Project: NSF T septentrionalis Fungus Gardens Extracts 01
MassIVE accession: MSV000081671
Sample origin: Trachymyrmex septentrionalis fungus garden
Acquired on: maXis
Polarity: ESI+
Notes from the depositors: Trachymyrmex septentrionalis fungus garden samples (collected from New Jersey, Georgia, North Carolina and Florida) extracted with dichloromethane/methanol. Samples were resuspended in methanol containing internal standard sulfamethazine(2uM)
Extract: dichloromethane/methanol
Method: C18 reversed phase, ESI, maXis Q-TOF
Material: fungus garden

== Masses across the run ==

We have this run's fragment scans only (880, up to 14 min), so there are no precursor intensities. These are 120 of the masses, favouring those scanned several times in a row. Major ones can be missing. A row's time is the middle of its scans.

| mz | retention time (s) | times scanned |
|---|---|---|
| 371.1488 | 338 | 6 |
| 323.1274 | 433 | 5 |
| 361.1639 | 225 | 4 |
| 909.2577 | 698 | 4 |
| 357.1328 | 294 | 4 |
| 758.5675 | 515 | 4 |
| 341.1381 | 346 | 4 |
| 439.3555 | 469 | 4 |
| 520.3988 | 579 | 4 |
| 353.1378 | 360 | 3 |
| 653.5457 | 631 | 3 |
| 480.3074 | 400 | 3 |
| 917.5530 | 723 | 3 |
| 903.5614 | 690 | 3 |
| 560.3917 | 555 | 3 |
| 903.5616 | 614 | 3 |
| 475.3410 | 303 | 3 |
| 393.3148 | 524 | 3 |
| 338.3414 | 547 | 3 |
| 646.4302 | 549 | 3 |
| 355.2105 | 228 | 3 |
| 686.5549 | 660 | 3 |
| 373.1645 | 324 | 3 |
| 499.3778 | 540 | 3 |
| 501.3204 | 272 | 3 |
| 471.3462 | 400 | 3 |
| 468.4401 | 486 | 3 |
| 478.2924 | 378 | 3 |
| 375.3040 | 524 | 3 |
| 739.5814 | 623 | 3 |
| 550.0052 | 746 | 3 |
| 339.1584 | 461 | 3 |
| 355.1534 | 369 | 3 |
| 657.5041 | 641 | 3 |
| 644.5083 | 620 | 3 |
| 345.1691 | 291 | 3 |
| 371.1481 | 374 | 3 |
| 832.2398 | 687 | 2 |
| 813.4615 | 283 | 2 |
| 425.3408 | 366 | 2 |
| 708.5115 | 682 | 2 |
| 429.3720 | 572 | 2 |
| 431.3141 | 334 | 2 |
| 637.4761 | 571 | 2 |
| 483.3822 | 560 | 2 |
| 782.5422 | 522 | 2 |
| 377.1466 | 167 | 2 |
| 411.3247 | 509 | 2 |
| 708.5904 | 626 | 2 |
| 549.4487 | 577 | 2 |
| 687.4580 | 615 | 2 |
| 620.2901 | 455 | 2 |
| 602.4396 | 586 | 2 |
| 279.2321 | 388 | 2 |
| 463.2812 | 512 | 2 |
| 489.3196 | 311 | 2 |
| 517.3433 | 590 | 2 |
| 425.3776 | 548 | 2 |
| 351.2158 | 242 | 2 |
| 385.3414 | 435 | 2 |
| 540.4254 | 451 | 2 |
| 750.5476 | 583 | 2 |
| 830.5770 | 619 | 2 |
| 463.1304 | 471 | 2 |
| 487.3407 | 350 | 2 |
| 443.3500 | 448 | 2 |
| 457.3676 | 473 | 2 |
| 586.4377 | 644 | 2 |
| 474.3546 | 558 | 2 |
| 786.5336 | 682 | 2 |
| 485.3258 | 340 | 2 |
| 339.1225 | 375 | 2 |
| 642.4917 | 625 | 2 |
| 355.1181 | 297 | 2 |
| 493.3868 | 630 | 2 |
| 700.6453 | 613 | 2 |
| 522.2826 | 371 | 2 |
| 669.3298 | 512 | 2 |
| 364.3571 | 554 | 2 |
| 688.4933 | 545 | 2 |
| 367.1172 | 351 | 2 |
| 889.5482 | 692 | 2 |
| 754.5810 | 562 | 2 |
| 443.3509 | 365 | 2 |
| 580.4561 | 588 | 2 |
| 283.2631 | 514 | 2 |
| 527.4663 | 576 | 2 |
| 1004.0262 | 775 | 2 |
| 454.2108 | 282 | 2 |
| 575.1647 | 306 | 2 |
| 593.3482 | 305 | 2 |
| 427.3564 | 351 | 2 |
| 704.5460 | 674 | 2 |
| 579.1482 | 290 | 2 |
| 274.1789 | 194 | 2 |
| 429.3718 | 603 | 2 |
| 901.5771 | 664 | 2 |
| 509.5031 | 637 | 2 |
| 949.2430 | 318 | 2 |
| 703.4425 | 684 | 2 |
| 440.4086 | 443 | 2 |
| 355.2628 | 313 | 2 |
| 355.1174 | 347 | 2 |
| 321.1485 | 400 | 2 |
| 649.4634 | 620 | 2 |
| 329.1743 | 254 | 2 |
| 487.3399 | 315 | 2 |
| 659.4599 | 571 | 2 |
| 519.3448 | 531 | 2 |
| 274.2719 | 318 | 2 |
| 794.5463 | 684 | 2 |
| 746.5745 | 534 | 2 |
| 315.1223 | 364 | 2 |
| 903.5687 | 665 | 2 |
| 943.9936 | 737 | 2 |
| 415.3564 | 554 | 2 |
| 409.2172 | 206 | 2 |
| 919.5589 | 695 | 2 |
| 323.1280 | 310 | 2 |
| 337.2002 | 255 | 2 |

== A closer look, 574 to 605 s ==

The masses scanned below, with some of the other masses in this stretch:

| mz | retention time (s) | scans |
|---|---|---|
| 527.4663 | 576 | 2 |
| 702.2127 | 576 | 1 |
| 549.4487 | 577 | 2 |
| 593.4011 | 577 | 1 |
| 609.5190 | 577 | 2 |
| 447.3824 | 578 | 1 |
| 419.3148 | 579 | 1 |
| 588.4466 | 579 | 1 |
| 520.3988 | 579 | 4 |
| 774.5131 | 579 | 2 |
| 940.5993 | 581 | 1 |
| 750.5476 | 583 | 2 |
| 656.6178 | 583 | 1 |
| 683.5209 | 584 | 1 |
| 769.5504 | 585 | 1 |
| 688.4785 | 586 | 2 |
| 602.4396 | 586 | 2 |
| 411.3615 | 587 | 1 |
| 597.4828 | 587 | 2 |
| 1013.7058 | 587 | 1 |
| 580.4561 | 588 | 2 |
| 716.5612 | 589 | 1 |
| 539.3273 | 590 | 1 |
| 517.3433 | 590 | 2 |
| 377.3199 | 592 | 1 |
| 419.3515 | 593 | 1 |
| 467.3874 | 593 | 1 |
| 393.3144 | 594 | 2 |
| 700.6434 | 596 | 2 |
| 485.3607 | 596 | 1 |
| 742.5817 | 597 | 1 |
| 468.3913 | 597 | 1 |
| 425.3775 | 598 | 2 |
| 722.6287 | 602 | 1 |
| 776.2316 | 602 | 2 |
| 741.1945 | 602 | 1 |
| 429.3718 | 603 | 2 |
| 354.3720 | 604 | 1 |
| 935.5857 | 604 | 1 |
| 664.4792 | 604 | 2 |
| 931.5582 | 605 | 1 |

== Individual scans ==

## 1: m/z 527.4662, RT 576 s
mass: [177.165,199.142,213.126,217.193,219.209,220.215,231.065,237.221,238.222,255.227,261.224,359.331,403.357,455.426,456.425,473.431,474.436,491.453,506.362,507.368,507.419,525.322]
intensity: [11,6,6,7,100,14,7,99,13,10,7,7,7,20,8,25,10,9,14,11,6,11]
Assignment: The ion is C32H63O5+.

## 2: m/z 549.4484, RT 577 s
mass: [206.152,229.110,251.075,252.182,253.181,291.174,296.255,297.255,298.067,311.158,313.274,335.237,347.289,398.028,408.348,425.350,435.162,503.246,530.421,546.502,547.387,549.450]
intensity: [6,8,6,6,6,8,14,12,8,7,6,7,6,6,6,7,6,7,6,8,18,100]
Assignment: Best ion formula, uncertain: C32H62NaO5+. This ion alone may not settle the call.

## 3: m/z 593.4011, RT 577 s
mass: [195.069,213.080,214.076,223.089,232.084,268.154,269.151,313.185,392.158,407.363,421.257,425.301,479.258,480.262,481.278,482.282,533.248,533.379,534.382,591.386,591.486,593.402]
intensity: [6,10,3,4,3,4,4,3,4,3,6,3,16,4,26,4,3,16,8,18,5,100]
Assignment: [M+Na]+ of C32H58O8; best candidate, uncertain: tris(2-ethylhexyl) 2-acetyloxypropane-1,2,3-tricarboxylate, CCCCC(CC)COC(=O)CC(CC(=O)OCC(CC)CCCC)(OC(C)=O)C(=O)OCC(CC)CCCC.

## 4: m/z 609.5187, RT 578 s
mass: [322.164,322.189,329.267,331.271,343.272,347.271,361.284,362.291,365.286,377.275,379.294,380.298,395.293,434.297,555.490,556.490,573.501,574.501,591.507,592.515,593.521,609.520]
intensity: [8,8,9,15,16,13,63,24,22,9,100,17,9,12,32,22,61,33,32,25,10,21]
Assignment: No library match. Candidate ion formulas, none certain: C36H69N2O5+ 0.90. If right, neutral C36H68N2O5, [M+H]+. Under C36H69N2O5+: assigned product ions: 591.507 C36H67N2O4+, 573.501 C36H65N2O3+, 555.490 C36H63N2O2+, 379.294 C22H39N2O3+, 362.291 C19H40NO5+, 329.267 C19H37O4+. Precursor loses H2O to 591.507.

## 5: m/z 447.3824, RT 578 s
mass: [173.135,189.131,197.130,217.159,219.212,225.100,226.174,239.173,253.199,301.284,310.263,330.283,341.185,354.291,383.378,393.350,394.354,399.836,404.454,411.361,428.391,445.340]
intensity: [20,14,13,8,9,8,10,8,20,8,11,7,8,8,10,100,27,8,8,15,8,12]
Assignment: The ion is C29H51O3+. Some main peaks are unassigned, so the spectrum may be mixed.

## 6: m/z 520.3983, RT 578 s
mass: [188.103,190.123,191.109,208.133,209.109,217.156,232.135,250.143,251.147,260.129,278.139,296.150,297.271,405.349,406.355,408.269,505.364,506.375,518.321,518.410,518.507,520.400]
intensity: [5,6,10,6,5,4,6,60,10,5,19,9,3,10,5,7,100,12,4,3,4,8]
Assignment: Best ion formula, uncertain: C31H54NO5+. A better scan would help confirm this. Some main peaks are unassigned, so the spectrum may be mixed.

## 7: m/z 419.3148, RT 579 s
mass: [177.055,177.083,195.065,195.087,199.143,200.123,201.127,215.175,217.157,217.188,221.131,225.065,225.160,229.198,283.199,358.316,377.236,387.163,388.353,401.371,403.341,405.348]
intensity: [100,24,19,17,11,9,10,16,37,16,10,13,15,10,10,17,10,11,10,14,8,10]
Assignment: Best ion formula, uncertain: C26H43O4+.

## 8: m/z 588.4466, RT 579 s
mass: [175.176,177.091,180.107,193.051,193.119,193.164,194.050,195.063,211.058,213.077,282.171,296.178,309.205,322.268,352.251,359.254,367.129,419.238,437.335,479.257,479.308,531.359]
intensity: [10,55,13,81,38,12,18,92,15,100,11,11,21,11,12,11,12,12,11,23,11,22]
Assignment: Comes out with scan 3, and together they fit one molecule, C32H58O8, as [M+Na]+ there and [M+NH4]+ here. The ion is then C32H62NO8+.

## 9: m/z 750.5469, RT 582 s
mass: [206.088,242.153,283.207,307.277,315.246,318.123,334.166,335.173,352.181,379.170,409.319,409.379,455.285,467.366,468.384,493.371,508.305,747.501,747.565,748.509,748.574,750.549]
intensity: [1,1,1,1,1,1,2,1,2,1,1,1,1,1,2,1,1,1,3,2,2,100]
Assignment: The ion is C41H77NNaO9+. This ion alone may not settle the call.

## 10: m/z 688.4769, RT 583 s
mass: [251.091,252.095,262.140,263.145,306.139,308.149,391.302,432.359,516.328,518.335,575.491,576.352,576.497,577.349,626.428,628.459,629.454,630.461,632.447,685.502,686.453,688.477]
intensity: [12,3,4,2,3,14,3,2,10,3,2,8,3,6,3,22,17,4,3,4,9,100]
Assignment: Best ion formula, uncertain: C38H67NNaO8+. A better scan would help confirm this. Confidence 0.75.
Peaks:
- 251.091 C13H15O5+
- 262.140 C13H21NNaO3+
- 308.149 C16H22NO5+
- 432.359 C29H47NNa+
- 516.328 C28H47NNaO6+ (loss of C10H20O2)
- 575.491 C36H65NO4+•
- 576.352 C30H51NNaO8+ (loss of C8H16)
- 628.459 C38H62NO6+
- 632.447 C35H63NNaO7+ (loss of C3H4O)
- 688.477 C38H67NNaO8+ (precursor)

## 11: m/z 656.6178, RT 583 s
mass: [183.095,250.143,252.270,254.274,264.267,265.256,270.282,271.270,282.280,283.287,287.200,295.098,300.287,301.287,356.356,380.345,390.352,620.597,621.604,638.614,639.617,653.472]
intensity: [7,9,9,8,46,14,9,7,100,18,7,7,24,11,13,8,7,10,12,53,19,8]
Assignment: The ion is C40H82NO5+. A better scan would help confirm this.

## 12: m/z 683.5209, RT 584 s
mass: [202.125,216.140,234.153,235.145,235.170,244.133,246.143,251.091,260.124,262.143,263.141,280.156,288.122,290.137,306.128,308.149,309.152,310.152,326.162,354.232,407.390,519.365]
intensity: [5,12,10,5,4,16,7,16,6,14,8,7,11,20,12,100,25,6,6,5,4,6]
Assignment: Best ion formula, uncertain: C38H71N2O8+. This ion alone may not settle the call. Confidence 0.71.
Peaks:
- 235.145 C13H19N2O2+
- 244.133 C15H18NO2+
- 251.091 C13H15O5+
- 262.143 C15H20NO3+
- 288.122 C16H18NO4+
- 290.137 C16H20NO4+
- 308.149 C16H22NO5+
- 519.365 C26H51N2O8+ (loss of C12H20)

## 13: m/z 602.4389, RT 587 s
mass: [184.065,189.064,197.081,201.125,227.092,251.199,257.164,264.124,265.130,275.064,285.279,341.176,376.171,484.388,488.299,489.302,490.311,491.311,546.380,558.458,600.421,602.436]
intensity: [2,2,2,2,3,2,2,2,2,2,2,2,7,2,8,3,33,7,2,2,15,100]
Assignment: Best ion formula, uncertain: C34H61NNaO6+. Confidence 0.54.
Peaks:
- 197.081 C10H13O4+
- 201.125 C12H18NaO+
- 227.092 C11H15O5+
- 251.199 C16H27O2+
- 264.124 C14H18NO4+
- 285.279 C18H37O2+
- 376.171 C18H27NNaO6+
- 488.299 C26H43NNaO6+ (loss of C8H18)
- 490.311 C26H45NNaO6+ (loss of C8H16)
- 602.436 C34H61NNaO6+ (precursor)

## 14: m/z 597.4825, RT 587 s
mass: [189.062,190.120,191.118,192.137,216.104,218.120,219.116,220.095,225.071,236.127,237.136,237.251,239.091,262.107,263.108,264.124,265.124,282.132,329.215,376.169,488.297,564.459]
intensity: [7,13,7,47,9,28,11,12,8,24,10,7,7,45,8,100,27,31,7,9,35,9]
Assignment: Best ion formula, uncertain: C34H65N2O6+. This ion alone may not settle the call.

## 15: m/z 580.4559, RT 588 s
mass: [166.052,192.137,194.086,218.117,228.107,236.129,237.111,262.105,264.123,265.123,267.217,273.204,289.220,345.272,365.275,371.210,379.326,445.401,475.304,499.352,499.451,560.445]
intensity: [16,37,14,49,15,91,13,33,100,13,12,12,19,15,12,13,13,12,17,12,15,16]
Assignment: Best ion formula, uncertain: C34H62NO6+. This ion alone may not settle the call.

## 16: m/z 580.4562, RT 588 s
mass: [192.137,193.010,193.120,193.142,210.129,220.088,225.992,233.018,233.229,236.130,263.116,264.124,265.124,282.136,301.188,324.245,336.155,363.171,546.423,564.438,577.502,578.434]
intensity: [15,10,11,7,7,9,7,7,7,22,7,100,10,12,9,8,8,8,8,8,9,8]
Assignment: Best ion formula, uncertain: C34H62NO6+. This ion alone may not settle the call. Confidence 0.60.
Peaks:
- 264.124 C14H18NO4+

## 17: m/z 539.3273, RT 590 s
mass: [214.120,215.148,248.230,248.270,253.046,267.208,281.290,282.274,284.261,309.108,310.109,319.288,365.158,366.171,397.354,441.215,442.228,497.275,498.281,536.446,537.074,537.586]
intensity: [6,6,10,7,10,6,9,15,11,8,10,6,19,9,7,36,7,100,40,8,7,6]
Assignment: Best ion formula, uncertain: C31H49NaO4P+. This ion alone may not settle the call.

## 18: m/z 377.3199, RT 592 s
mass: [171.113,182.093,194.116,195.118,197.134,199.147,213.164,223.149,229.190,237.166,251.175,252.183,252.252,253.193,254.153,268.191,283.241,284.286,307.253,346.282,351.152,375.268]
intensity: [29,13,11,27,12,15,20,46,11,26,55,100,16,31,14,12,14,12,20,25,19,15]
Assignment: Best ion formula, uncertain: C28H41+. A better scan would help confirm this. Some main peaks are unassigned, so the spectrum may be mixed.

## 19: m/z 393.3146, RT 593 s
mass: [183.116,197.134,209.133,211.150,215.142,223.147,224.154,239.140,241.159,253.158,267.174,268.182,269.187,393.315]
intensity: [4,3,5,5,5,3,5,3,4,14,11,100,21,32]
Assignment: Likely formula C28H40O ([M+H]+, ion C28H41O+). A better scan would help confirm this. Confidence 0.79.
Chance of each structure for C28H40O [M+H]+:
- Ergosta-4,6,8(14),22-tetraen-3-one, CC(C)C(C)C=CC(C)C1CCC2=C3C=CC4=CC(=O)CCC4(C)C3CCC21C 0.22
- C=C(C=CC(C)C1CCC2C3=CC=C4CCCCC4(C)C3CCC21C)C(C)C=O 0.05
- CC(C)C(C)C=CC(C)C1C=CC2C3=C(CCC21C)C1(C)CCC(=O)CC1=CC3 (in silico) 0.03
- none of these 0.70
Peaks:
- 209.133 C16H17+ (loss of C12H24O)
- 215.142 C15H19O+ (loss of C13H22)
- 241.159 C17H21O+ (loss of C11H20)
- 253.158 C18H21O+ (loss of C10H20)
- 267.174 C19H23O+ (loss of C9H18)
- 268.182 C19H24O+•
- 393.315 C28H41O+ (precursor)

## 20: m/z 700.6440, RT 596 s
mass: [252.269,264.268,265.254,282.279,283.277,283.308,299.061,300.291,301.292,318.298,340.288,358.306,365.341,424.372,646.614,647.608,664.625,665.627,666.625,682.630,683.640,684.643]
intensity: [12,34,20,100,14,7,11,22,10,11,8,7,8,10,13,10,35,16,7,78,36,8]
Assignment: Likely formula C42H85NO6 ([M+H]+, ion C42H86NO6+). Confidence 0.97. Likely class: Sphingolipids.
Peaks:
- 252.269 C17H34N+
- 264.268 C18H34N+
- 282.279 C18H36NO+
- 300.291 C18H38NO2+
- 365.341 C24H45O2+
- 646.614 C42H80NO3+ (loss of 3 H2O)
- 664.625 C42H82NO4+ (loss of 2 H2O)

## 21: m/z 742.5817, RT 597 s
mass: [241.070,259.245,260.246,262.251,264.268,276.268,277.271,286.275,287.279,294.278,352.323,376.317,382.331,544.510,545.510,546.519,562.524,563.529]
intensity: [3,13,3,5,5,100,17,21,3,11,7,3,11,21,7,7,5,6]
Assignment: Lipid HexCer 36:2;O3 (C42H79NO9, [M+H]+); chains and positions are not fixed. Confidence 0.95.
Peaks:
- 264.268 C18H34N+
- 276.268 C19H34N+
- 286.275 C17H36NO2+
- 294.278 C19H36NO+
- 382.331 C23H44NO3+
- 544.510 C36H66NO2+ (loss of C6H14O7)
- 545.510 C40H65+

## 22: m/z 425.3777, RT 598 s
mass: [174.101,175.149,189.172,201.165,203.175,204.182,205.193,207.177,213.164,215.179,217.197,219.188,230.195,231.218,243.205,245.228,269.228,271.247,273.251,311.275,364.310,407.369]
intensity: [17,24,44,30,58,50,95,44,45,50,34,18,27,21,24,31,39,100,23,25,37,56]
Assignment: The ion is C30H49O+.

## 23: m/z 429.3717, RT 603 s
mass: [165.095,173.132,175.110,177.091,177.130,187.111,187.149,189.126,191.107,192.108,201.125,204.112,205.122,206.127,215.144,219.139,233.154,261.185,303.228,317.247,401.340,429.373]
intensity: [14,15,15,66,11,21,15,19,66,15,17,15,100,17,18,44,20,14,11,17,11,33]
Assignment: The ion is C29H49O2+. Confidence 0.95.
Peaks:
- 173.132 C13H17+
- 177.091 C11H13O2+
- 187.111 C13H15O+
- 191.107 C12H15O2+
- 205.122 C13H17O2+
- 233.154 C15H21O2+ (loss of C14H28)
- 261.185 C17H25O2+ (loss of C12H24)
- 317.247 C21H33O2+ (loss of C8H16)
- 401.340 C27H45O2+ (loss of C2H4)
- 429.373 C29H49O2+ (precursor)

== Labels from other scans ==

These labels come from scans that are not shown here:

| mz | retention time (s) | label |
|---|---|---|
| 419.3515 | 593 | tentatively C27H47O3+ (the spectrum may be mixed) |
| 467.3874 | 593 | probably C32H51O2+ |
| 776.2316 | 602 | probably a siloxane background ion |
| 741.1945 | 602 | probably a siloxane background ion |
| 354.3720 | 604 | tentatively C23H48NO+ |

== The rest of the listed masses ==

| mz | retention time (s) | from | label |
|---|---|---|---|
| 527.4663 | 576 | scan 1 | probably C32H63O5+ |
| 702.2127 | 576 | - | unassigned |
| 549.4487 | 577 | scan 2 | tentatively C32H62NaO5+ |
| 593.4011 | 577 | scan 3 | tentatively tris(2-ethylhexyl) 2-acetyloxypropane-1,2,3-tricarboxylate, C32H58O8 [M+Na]+, usually a lab contaminant |
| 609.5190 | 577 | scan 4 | unassigned |
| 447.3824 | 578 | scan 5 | probably C29H51O3+ (the spectrum may be mixed) |
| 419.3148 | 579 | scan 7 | tentatively C26H43O4+ |
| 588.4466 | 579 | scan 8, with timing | probably [M+NH4]+ of the molecule that gives 593.4011 (C32H58O8), usually a lab contaminant |
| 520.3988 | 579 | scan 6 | tentatively C31H54NO5+ (the spectrum may be mixed) |
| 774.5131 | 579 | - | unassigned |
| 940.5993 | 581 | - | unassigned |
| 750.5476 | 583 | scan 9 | probably C41H77NNaO9+ |
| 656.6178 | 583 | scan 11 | probably C40H82NO5+ |
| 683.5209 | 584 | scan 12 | tentatively C38H71N2O8+ |
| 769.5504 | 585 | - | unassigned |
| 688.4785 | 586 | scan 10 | tentatively C38H67NNaO8+ |
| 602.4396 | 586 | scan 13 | tentatively C34H61NNaO6+ |
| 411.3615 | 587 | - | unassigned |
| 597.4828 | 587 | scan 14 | tentatively C34H65N2O6+ |
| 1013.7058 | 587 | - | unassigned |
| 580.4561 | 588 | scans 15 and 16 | tentatively C34H62NO6+ |
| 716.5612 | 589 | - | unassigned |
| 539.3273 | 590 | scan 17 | tentatively C31H49NaO4P+ |
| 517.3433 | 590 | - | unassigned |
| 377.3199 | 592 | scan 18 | tentatively C28H41+ (the spectrum may be mixed) |
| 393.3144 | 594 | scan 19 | probably C28H40O [M+H]+ |
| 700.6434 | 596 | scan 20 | probably C42H85NO6 [M+H]+ |
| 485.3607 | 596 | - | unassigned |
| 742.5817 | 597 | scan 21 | HexCer 36:2;O3, C42H79NO9 [M+H]+ |
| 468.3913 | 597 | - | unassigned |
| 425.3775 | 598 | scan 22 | probably C30H49O+ |
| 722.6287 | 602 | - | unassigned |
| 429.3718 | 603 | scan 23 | C29H49O2+ |
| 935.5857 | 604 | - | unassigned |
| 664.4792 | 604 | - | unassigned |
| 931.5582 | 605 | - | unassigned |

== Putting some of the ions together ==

- At 577 s, 2 masses probably come from one molecule, tentatively tris(2-ethylhexyl) 2-acetyloxypropane-1,2,3-tricarboxylate (C32H58O8), usually a lab contaminant: 593.4011 [M+Na]+ and 588.4466 [M+NH4]+.